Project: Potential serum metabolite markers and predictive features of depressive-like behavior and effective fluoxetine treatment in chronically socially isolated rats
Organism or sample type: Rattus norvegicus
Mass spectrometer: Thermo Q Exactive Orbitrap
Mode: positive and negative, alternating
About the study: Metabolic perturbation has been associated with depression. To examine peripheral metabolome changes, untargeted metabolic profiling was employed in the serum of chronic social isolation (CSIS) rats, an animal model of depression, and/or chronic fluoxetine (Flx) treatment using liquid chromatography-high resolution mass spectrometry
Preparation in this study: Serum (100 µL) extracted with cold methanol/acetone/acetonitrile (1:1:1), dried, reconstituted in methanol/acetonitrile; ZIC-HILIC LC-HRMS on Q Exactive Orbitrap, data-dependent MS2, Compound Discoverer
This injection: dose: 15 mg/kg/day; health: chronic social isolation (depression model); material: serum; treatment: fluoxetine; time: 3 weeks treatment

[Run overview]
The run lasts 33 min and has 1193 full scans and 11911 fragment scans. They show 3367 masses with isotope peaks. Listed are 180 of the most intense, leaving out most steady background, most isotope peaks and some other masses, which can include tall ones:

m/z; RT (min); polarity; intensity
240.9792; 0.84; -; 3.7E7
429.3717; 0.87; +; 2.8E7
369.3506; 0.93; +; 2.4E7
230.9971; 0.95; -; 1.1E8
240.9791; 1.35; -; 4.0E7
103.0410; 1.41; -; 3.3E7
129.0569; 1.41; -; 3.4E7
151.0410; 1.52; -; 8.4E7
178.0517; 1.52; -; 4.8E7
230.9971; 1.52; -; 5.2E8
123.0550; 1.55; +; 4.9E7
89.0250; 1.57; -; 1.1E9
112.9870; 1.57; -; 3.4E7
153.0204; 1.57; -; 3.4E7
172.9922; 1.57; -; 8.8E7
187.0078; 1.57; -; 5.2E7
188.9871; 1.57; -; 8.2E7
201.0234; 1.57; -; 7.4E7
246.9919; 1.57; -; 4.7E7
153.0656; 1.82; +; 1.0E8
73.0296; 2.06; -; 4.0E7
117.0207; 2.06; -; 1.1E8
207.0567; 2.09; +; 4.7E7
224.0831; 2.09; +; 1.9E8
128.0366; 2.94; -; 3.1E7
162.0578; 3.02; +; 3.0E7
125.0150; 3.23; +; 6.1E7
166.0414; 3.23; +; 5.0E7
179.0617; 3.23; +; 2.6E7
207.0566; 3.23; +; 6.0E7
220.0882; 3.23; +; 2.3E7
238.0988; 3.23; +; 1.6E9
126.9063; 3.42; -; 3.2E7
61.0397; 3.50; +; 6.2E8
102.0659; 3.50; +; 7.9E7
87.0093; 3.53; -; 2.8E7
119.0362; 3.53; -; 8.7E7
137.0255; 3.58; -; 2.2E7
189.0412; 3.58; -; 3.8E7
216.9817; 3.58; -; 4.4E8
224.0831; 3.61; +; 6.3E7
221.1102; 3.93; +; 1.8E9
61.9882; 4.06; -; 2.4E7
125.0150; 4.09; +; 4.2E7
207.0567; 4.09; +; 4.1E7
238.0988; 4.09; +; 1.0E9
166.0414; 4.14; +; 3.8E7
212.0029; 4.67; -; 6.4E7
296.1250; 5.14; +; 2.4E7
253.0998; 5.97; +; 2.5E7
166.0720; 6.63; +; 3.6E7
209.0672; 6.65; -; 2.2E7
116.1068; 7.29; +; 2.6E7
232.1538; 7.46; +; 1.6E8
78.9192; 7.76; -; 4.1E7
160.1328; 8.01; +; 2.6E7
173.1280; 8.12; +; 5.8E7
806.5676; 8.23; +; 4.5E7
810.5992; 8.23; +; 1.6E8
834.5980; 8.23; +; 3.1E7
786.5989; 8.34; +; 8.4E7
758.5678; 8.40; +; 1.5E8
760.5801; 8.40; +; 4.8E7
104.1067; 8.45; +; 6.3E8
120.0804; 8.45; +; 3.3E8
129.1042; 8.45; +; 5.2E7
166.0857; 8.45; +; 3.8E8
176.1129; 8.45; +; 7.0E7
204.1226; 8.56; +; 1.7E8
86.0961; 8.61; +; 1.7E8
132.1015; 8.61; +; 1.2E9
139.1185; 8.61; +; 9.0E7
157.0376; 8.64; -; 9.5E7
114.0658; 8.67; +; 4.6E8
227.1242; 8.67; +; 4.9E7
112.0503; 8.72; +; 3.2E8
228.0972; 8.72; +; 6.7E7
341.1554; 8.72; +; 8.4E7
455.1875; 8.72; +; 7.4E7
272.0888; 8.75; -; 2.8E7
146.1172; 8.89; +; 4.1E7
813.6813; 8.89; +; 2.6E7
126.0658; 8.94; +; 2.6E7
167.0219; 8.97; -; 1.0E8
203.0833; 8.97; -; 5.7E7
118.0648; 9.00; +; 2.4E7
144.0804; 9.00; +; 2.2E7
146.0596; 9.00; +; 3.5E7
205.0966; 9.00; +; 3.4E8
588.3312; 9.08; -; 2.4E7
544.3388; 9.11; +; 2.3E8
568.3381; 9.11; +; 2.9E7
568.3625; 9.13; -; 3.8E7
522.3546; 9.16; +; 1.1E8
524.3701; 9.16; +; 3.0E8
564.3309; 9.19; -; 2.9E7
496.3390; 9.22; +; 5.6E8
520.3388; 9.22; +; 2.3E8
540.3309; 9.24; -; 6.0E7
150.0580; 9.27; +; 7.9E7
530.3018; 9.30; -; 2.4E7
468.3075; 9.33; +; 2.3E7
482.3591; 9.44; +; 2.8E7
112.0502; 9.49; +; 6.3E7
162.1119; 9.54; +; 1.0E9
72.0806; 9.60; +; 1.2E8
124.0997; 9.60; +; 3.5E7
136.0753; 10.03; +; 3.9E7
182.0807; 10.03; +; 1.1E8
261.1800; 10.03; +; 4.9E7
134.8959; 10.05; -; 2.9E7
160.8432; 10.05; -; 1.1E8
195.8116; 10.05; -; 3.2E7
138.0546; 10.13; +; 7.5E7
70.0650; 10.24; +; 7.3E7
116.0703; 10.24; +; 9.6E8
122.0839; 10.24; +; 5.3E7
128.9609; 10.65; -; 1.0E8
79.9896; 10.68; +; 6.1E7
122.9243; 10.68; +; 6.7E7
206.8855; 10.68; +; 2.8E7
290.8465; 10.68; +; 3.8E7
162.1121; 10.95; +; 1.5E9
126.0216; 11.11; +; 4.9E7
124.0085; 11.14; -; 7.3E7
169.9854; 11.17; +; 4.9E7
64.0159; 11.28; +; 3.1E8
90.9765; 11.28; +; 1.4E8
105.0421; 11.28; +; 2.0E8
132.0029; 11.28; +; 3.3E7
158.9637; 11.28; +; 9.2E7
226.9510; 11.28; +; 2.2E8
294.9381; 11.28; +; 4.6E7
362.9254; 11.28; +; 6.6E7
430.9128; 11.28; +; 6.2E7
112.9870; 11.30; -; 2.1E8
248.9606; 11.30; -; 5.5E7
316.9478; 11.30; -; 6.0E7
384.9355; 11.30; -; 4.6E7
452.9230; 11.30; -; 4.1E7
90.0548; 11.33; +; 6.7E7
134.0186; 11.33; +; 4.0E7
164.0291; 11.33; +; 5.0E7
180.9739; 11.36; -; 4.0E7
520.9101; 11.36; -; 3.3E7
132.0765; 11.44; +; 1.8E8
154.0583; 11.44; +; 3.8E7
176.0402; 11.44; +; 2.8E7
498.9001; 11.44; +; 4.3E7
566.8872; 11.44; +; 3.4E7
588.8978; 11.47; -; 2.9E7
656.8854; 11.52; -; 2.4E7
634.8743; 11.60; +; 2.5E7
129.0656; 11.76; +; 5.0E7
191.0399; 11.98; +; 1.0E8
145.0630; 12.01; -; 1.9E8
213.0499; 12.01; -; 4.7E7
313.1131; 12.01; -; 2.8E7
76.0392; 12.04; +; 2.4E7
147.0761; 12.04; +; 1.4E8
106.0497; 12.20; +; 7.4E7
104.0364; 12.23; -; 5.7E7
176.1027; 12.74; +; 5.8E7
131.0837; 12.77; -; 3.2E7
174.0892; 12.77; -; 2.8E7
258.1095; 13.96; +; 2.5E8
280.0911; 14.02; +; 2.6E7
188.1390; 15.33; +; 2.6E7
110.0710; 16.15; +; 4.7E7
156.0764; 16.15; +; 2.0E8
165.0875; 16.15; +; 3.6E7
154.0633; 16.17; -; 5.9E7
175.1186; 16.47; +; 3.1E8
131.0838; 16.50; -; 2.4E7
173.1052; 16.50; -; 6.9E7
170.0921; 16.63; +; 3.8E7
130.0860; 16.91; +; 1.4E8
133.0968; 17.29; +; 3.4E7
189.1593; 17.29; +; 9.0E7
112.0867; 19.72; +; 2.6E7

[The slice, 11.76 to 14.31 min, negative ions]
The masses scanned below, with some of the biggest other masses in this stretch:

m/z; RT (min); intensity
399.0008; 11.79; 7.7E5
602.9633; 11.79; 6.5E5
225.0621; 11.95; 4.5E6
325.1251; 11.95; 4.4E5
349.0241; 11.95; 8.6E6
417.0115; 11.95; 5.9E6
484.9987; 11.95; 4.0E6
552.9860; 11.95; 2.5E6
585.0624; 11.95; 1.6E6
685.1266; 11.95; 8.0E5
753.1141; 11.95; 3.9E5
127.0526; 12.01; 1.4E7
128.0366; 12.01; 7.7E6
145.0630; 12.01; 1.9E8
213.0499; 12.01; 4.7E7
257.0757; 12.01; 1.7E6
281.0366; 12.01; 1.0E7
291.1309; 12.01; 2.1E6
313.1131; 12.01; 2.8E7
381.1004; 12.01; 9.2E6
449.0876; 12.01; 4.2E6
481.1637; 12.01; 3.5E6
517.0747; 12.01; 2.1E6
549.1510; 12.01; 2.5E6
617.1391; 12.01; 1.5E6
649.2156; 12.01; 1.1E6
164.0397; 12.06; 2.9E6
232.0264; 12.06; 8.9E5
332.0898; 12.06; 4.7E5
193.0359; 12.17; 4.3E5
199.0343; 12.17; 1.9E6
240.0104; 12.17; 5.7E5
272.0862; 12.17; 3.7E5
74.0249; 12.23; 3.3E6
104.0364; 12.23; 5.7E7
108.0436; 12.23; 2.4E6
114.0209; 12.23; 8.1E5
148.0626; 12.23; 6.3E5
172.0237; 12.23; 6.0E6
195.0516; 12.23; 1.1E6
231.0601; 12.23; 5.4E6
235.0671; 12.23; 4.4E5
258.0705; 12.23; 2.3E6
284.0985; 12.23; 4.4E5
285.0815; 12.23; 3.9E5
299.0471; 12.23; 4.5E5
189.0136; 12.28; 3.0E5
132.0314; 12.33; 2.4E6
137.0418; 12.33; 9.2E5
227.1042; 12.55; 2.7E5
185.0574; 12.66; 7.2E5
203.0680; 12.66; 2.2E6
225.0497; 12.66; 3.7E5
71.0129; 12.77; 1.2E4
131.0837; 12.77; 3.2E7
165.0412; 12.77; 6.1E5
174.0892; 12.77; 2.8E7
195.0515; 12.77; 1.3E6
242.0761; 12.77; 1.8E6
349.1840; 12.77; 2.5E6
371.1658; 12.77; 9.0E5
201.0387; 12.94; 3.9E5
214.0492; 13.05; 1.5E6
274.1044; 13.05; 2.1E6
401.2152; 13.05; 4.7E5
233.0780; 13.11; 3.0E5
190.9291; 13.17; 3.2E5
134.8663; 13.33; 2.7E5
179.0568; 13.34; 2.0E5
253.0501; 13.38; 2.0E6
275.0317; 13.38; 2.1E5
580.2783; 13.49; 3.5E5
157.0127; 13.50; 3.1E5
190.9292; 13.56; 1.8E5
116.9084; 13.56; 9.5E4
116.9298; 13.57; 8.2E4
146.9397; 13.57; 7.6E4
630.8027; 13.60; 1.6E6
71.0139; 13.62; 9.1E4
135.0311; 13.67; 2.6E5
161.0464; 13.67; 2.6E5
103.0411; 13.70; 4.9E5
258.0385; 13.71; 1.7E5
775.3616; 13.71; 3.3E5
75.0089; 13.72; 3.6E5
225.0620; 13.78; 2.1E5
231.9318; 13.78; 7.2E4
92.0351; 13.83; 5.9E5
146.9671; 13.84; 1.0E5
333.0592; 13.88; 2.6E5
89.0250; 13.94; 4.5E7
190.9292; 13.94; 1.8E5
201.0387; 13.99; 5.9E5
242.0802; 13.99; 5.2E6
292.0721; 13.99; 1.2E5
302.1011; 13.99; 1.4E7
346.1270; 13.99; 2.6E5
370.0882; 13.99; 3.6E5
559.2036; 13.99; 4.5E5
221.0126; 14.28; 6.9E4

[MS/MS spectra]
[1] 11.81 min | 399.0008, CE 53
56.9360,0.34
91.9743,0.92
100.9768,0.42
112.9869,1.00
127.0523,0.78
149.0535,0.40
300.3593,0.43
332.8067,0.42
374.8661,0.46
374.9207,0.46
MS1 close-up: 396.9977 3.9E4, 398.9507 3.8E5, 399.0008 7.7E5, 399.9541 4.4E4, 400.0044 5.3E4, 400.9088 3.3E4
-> Likely inorganic or metal-containing ion. Estimated probability 0.65.

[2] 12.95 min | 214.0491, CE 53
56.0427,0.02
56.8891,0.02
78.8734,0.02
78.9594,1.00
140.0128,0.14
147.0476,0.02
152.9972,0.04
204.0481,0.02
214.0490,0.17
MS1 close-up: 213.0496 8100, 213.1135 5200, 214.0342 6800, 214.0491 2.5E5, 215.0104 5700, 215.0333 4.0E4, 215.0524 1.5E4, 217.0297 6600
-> Composition C5H13NO6P-; not identified further. Estimated probability 1.00.
Annotated peaks: 214.0490 C5H13NO6P- precursor | 152.9972 C3H6O5P- | 140.0128 C2H7NO4P- | 78.9594 O3P-

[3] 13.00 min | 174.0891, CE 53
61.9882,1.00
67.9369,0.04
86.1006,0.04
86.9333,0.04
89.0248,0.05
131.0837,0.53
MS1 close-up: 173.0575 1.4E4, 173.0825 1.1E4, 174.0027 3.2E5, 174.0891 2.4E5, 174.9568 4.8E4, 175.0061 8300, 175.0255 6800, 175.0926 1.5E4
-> Mass differences fit HNCO to 131.0837. The spectrum may be mixed.

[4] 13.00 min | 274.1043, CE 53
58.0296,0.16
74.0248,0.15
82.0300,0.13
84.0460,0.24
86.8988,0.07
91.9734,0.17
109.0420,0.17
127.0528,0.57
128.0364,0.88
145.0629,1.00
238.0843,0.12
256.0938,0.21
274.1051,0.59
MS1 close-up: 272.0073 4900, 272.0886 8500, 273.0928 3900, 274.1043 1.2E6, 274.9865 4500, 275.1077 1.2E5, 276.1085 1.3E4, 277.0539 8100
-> Composition C10H16N3O6-; not identified further. Estimated probability 1.00. Class: Carboxylic acids and derivatives.
Annotated peaks: 274.1051 C10H16N3O6- precursor | 256.0938 C10H14N3O5- | 238.0843 C10H12N3O4- | 145.0629 C5H9N2O3- | 128.0364 C5H6NO3- | 109.0420 C5H5N2O- | 84.0460 C4H6NO- | 82.0300 C4H4NO- | 74.0248 C2H4NO2- | 58.0296 C2H4NO-

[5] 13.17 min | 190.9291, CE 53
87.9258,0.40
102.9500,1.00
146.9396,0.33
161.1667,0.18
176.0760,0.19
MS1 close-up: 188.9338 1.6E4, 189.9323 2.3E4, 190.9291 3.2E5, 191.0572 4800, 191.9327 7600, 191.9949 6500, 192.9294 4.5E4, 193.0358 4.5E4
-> Likely inorganic or metal-containing ion. Estimated probability 0.65.

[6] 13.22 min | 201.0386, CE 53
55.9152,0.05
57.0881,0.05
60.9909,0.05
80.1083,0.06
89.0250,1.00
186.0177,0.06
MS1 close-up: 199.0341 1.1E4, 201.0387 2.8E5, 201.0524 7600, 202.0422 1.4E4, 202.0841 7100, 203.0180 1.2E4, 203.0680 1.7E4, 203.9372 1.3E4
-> Tentative composition C7H6N4NaO2-. This ion alone may not settle the call. Estimated probability 0.85.

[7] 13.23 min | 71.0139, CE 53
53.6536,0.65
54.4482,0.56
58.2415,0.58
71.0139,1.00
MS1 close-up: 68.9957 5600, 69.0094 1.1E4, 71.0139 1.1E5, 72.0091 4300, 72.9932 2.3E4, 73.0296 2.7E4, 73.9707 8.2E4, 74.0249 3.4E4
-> Tentative composition C3H3O2-. This ion alone may not settle the call. Some main peaks are unassigned, so the spectrum may be mixed.

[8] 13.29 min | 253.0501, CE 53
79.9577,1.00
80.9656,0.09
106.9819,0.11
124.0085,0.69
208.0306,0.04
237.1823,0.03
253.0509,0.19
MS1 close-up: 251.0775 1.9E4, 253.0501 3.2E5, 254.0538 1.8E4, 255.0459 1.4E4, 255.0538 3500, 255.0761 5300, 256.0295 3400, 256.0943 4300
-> Likely calcium adduct ion: CaC9H13N2O4-. Estimated probability 0.68.

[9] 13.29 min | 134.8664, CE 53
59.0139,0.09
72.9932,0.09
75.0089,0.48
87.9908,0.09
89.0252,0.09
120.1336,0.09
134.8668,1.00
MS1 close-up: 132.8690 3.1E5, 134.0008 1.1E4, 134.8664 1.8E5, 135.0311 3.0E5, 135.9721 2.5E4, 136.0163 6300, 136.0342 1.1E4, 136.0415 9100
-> No annotation. The spectrum may be mixed.

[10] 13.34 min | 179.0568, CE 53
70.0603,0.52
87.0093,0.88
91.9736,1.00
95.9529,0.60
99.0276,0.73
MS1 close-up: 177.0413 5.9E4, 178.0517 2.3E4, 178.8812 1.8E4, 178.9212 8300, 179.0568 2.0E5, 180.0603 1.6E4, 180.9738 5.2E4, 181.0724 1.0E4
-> Tentative composition C7H7N4O2-. A better scan would help confirm this. Some main peaks are unassigned, so the spectrum may be mixed.

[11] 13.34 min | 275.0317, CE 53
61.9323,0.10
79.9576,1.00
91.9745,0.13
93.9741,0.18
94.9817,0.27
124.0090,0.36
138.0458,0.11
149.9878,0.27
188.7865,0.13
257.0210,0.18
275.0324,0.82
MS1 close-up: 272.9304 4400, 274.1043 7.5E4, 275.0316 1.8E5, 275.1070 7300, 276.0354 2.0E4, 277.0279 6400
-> Likely inorganic or metal-containing ion. Estimated probability 0.80.

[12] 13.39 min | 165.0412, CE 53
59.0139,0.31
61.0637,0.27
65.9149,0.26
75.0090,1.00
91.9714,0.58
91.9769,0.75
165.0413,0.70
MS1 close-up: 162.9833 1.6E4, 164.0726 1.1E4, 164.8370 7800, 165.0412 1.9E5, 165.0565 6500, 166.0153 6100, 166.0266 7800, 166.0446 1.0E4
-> Tentative composition C5H9O6-.

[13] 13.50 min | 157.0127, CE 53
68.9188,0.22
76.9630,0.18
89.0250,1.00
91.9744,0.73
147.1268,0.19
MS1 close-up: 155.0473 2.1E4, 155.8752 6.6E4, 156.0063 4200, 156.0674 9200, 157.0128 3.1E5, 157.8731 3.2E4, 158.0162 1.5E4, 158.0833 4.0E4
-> Tentative composition C5H2N4NaO-. This ion alone may not settle the call. Some main peaks are unassigned, so the spectrum may be mixed.

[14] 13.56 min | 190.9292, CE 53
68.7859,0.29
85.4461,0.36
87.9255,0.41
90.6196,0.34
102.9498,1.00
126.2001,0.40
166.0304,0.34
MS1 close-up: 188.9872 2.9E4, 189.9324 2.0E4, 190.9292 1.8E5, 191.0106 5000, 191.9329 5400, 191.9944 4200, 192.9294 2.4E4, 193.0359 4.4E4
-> Likely inorganic or metal-containing ion. A better scan would help confirm this. Estimated probability 0.78.

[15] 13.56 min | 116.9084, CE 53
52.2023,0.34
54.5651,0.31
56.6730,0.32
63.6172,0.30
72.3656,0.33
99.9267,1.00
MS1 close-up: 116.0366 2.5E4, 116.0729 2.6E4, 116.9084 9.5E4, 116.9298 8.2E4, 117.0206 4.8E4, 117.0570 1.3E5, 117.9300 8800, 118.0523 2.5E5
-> Likely inorganic or metal-containing ion. A better scan would help confirm this. Estimated probability 0.78. The spectrum may be mixed.

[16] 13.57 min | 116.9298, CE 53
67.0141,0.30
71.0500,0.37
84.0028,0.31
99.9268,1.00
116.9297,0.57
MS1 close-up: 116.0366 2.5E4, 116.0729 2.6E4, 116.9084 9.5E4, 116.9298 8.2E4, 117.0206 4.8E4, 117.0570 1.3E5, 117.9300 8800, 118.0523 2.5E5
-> Likely inorganic or metal-containing ion. A better scan would help confirm this. Estimated probability 0.78. The spectrum may be mixed.

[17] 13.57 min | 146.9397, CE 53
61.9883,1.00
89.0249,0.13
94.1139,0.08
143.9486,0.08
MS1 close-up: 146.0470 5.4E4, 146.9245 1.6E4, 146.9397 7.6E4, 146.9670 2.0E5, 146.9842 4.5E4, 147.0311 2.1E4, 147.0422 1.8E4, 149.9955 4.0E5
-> Likely inorganic or metal-containing ion. A better scan would help confirm this. Estimated probability 0.78. The spectrum may be mixed.

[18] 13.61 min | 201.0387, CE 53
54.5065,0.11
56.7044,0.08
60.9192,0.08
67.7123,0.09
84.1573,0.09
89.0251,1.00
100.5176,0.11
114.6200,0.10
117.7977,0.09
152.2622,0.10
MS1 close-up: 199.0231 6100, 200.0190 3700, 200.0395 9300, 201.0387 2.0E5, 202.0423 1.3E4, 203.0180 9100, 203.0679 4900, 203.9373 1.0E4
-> Tentative composition C7H6N4NaO2-. This ion alone may not settle the call. Estimated probability 0.69.

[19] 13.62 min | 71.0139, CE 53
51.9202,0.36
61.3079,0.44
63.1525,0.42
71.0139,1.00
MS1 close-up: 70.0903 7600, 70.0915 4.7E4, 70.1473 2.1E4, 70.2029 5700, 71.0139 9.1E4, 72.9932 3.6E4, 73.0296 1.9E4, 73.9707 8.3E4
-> Tentative composition C3H3O2-. This ion alone may not settle the call. Some main peaks are unassigned, so the spectrum may be mixed.

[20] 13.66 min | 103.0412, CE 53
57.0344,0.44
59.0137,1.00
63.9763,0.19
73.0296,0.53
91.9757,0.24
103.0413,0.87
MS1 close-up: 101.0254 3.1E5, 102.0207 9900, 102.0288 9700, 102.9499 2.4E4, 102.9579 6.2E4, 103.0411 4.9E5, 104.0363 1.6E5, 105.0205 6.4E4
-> No confident match or formula.

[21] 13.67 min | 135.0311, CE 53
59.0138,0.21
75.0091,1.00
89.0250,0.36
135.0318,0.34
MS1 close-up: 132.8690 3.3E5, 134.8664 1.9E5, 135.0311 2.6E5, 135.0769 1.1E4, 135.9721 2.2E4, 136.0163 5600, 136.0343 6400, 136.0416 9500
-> Tentative composition C5H3N4O-. A better scan would help confirm this.

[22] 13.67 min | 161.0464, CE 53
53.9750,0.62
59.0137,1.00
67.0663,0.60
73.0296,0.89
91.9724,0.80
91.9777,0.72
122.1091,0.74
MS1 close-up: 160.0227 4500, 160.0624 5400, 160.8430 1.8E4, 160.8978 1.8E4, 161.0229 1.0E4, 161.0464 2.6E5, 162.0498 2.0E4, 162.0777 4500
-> Tentative composition C7H5N4O-. This ion alone may not settle the call. Some main peaks are unassigned, so the spectrum may be mixed.

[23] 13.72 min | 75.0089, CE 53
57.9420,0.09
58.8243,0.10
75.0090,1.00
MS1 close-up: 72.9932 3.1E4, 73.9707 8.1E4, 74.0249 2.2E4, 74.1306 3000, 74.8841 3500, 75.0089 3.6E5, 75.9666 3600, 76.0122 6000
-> Tentative composition C2H3O3-. Possibly formed in the source.

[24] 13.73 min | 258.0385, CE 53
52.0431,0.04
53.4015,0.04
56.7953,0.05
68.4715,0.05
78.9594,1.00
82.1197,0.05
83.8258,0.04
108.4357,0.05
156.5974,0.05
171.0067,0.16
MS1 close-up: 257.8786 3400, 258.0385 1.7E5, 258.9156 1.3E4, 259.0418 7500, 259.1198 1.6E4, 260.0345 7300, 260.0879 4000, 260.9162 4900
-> Tentative composition C6H13NO8P-. A better scan would help confirm this. Estimated probability 0.84.
Annotated peaks: 171.0067 C3H8O6P- | 78.9594 O3P-
Structure candidates for C6H14NO8P [M-H]-, most likely first: Glucosamine-1P, NC1C(OP(=O)(O)O)OC(CO)C(O)C1O: 34% | not listed: 66%

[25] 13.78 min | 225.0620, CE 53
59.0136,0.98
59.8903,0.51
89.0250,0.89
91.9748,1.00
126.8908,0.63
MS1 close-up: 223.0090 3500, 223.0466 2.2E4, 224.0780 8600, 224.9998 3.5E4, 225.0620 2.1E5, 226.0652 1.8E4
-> Tentative composition C8H9N4O4-. This ion alone may not settle the call. Some main peaks are unassigned, so the spectrum may be mixed.

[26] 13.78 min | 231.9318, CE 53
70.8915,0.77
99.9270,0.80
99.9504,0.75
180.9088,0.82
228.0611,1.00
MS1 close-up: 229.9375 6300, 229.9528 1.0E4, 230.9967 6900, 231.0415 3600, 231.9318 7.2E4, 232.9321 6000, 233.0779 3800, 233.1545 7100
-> Likely inorganic or metal-containing ion. Estimated probability 0.65.

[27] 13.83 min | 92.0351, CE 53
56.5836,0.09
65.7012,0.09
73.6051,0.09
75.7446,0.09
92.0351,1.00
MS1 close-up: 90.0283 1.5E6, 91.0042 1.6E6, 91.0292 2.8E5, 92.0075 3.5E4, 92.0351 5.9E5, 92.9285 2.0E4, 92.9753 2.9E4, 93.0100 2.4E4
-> Composition C2H6NO3-; not identified further. A better scan would help confirm this.

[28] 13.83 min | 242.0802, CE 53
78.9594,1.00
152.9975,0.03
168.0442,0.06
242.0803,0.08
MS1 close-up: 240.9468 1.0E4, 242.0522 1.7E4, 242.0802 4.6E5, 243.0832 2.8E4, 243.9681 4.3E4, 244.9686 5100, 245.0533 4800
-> Ion C7H17NO6P-, likely [M-H]- of C7H18NO6P; structure open. Estimated probability 1.00. Class: Organic phosphoric acids and derivatives.
Annotated peaks: 242.0803 C7H17NO6P- precursor | 168.0442 C4H11NO4P- | 78.9594 O3P-

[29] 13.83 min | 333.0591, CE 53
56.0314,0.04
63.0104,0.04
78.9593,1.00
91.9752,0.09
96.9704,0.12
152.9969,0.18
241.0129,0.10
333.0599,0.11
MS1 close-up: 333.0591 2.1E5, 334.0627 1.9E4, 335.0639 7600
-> Ion C9H18O11P-, likely [M-H]- of C9H19O11P; structure open. Estimated probability 0.99.
Annotated peaks: 333.0599 C9H18O11P- precursor | 241.0129 C6H10O8P- | 152.9969 C3H6O5P- | 96.9704 H2O4P- | 78.9593 O3P-
Structure candidates for C9H19O11P [M-H]-, most likely first: Glycerylphosphoinositol, O=P(O)(OCC(O)CO)OC1C(O)C(O)C(O)C(O)C1O: 38% | O=P(O)(OCC(O)CO)OC1OC(CO)C(O)C(O)C1O: 5% | O=P(O)(OC(CO)CO)OC1C(O)C(O)C(O)C(O)C1O (in silico): 3% | not listed: 54%

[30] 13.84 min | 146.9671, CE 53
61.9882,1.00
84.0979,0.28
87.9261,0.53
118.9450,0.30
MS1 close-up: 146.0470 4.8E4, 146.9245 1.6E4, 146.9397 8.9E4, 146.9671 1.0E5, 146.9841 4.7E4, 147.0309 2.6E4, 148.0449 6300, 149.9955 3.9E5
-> Likely inorganic or metal-containing ion. Estimated probability 0.65. The spectrum may be mixed.

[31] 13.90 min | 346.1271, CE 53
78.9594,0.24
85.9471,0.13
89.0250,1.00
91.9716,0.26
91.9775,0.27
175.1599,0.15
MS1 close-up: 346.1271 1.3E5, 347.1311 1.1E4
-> Formula candidates: C11H25NO9P-, score 0.38.

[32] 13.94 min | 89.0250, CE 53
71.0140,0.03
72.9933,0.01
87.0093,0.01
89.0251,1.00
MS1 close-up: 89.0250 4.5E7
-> Ion C3H5O3-, likely [M-H]- of C3H6O3; structure open. Estimated probability 0.84.
Annotated peaks: 89.0251 C3H5O3- precursor | 72.9933 C2HO3- | 71.0140 C3H3O2-
Structure candidates for C3H6O3 [M-H]-, most likely first: Lactic acid, CC(O)C(=O)O: 17% | 1,1-dihydroxypropan-2-one, CC(=O)C(O)O: 8% | Dihydroxyacetone, O=C(CO)CO: 6% | prop-2-ene-1,1,2-triol, C=C(O)C(O)O: 5% | 3,3-dihydroxypropanal, O=CCC(O)O: 4% | not listed: 60%

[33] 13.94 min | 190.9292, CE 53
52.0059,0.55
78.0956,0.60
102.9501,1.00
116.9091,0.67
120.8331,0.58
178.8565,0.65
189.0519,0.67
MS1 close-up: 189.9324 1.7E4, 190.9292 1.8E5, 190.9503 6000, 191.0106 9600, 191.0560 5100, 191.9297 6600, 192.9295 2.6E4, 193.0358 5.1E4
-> Likely inorganic or metal-containing ion. A better scan would help confirm this. Estimated probability 0.78.

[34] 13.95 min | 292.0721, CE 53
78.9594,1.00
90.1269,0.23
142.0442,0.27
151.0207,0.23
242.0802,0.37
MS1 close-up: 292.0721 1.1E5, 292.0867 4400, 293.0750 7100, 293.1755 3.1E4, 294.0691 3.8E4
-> Formula candidates: C8H20ClNO6P-, score 0.13.

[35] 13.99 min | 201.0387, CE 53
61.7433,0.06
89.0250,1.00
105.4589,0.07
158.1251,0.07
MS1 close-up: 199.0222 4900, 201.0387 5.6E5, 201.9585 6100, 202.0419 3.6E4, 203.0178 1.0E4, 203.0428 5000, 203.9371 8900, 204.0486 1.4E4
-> Ion C7H6N4NaO2-, likely [M+Na-2H]- of C7H8N4O2; structure open. This ion alone may not settle the call. Estimated probability 0.75.

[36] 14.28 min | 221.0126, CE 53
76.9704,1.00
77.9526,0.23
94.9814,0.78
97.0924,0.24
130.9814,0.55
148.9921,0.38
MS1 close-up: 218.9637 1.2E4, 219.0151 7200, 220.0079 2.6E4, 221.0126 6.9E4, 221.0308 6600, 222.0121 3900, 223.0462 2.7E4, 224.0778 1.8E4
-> Likely inorganic or metal-containing ion. Estimated probability 0.80.

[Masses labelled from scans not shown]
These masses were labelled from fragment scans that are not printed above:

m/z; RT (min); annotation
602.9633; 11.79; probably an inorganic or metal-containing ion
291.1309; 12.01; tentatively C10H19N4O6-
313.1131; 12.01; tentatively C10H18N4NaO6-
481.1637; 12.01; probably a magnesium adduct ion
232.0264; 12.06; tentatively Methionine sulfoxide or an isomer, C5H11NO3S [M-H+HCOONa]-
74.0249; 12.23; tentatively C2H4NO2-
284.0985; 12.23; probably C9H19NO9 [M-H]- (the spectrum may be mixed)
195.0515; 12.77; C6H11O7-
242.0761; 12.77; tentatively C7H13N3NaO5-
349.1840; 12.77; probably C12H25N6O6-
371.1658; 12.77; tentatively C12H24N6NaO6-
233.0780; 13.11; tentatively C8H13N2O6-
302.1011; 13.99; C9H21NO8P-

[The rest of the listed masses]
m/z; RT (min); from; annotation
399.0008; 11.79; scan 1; probably an inorganic or metal-containing ion
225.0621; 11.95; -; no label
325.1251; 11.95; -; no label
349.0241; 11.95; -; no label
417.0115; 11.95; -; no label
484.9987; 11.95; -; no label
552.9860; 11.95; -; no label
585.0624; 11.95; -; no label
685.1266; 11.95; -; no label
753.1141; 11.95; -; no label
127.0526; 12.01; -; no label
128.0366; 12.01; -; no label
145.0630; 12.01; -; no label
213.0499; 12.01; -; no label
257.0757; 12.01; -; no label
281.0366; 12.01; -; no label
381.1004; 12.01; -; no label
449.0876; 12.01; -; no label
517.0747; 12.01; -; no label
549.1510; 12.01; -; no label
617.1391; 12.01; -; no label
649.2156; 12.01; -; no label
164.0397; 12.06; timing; probably [M-H]- of the molecule that gives 232.0264 (tentatively Methionine sulfoxide or an isomer)
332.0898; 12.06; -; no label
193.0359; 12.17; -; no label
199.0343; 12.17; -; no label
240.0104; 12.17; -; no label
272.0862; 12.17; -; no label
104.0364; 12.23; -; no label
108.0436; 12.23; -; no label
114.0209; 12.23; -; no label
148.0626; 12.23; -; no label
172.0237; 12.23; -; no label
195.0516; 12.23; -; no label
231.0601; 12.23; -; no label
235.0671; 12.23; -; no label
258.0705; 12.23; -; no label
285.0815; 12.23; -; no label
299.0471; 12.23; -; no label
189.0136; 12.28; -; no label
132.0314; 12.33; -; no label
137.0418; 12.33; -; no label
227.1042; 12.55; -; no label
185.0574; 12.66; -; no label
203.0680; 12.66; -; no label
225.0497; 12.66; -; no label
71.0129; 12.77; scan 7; tentatively C3H3O2- (the spectrum may be mixed)
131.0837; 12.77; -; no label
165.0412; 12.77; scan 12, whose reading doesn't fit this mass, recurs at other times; no label (perhaps background, or a peak's tail)
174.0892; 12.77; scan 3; no label
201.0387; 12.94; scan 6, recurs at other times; tentatively C7H6N4NaO2- (perhaps background, or a peak's tail)
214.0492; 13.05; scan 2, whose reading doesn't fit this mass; no label
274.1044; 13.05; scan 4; C10H16N3O6-
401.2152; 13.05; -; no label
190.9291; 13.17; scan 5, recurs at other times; probably an inorganic or metal-containing ion (perhaps background, or a peak's tail)
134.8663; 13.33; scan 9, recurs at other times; no label (perhaps background, or a peak's tail)
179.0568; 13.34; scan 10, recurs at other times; tentatively C7H7N4O2- (the spectrum may be mixed) (perhaps background, or a peak's tail)
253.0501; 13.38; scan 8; probably a calcium adduct ion
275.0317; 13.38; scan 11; probably an inorganic or metal-containing ion
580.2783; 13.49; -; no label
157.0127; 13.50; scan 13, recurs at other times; tentatively C5H2N4NaO- (the spectrum may be mixed) (perhaps background, or a peak's tail)
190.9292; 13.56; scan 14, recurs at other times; probably an inorganic or metal-containing ion (perhaps background, or a peak's tail)
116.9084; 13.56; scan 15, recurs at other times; probably an inorganic or metal-containing ion (perhaps background, or a peak's tail)
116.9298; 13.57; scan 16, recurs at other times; probably an inorganic or metal-containing ion (perhaps background, or a peak's tail)
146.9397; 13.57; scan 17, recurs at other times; probably an inorganic or metal-containing ion (perhaps background, or a peak's tail)
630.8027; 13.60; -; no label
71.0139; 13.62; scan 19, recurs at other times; tentatively C3H3O2- (the spectrum may be mixed) (perhaps background, or a peak's tail)
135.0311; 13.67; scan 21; tentatively C5H3N4O-
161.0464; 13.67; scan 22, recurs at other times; tentatively C7H5N4O- (the spectrum may be mixed) (perhaps background, or a peak's tail)
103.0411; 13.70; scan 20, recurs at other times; no label (perhaps background, or a peak's tail)
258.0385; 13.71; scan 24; tentatively C6H13NO8P-
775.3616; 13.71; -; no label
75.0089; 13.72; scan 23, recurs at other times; tentatively C2H3O3- (perhaps background, or a peak's tail)
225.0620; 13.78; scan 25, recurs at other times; tentatively C8H9N4O4- (the spectrum may be mixed) (perhaps background, or a peak's tail)
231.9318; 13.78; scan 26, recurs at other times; probably an inorganic or metal-containing ion (perhaps background, or a peak's tail)
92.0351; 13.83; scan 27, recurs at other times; probably C2H6NO3- (perhaps background, or a peak's tail)
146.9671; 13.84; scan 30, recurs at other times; probably an inorganic or metal-containing ion (perhaps background, or a peak's tail)
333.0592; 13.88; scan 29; probably C9H19O11P [M-H]-
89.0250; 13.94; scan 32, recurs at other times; probably C3H6O3 [M-H]- (perhaps background, or a peak's tail)
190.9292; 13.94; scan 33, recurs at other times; probably an inorganic or metal-containing ion (perhaps background, or a peak's tail)
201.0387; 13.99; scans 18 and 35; probably C7H8N4O2 [M+Na-2H]-
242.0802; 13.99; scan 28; probably C7H18NO6P [M-H]-
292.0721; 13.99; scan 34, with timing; probably [M+Cl]- of the molecule that gives 302.1011 (C8H20NO6P)
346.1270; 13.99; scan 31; no label
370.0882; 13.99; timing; probably [M+HCOO+HCOONa]- of the molecule that gives 302.1011 (C8H20NO6P)
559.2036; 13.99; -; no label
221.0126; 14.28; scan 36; probably an inorganic or metal-containing ion

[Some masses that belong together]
- At 12.06 min, 2 masses probably come from one molecule, tentatively Methionine sulfoxide or an isomer (C5H11NO3S): 232.0264 [M-H+HCOONa]- and 164.0397 [M-H]-.
- At 13.99 min, 3 masses probably come from one molecule, C8H20NO6P: 302.1011 [M+HCOO]-, 292.0721 [M+Cl]- and 370.0882 [M+HCOO+HCOONa]-.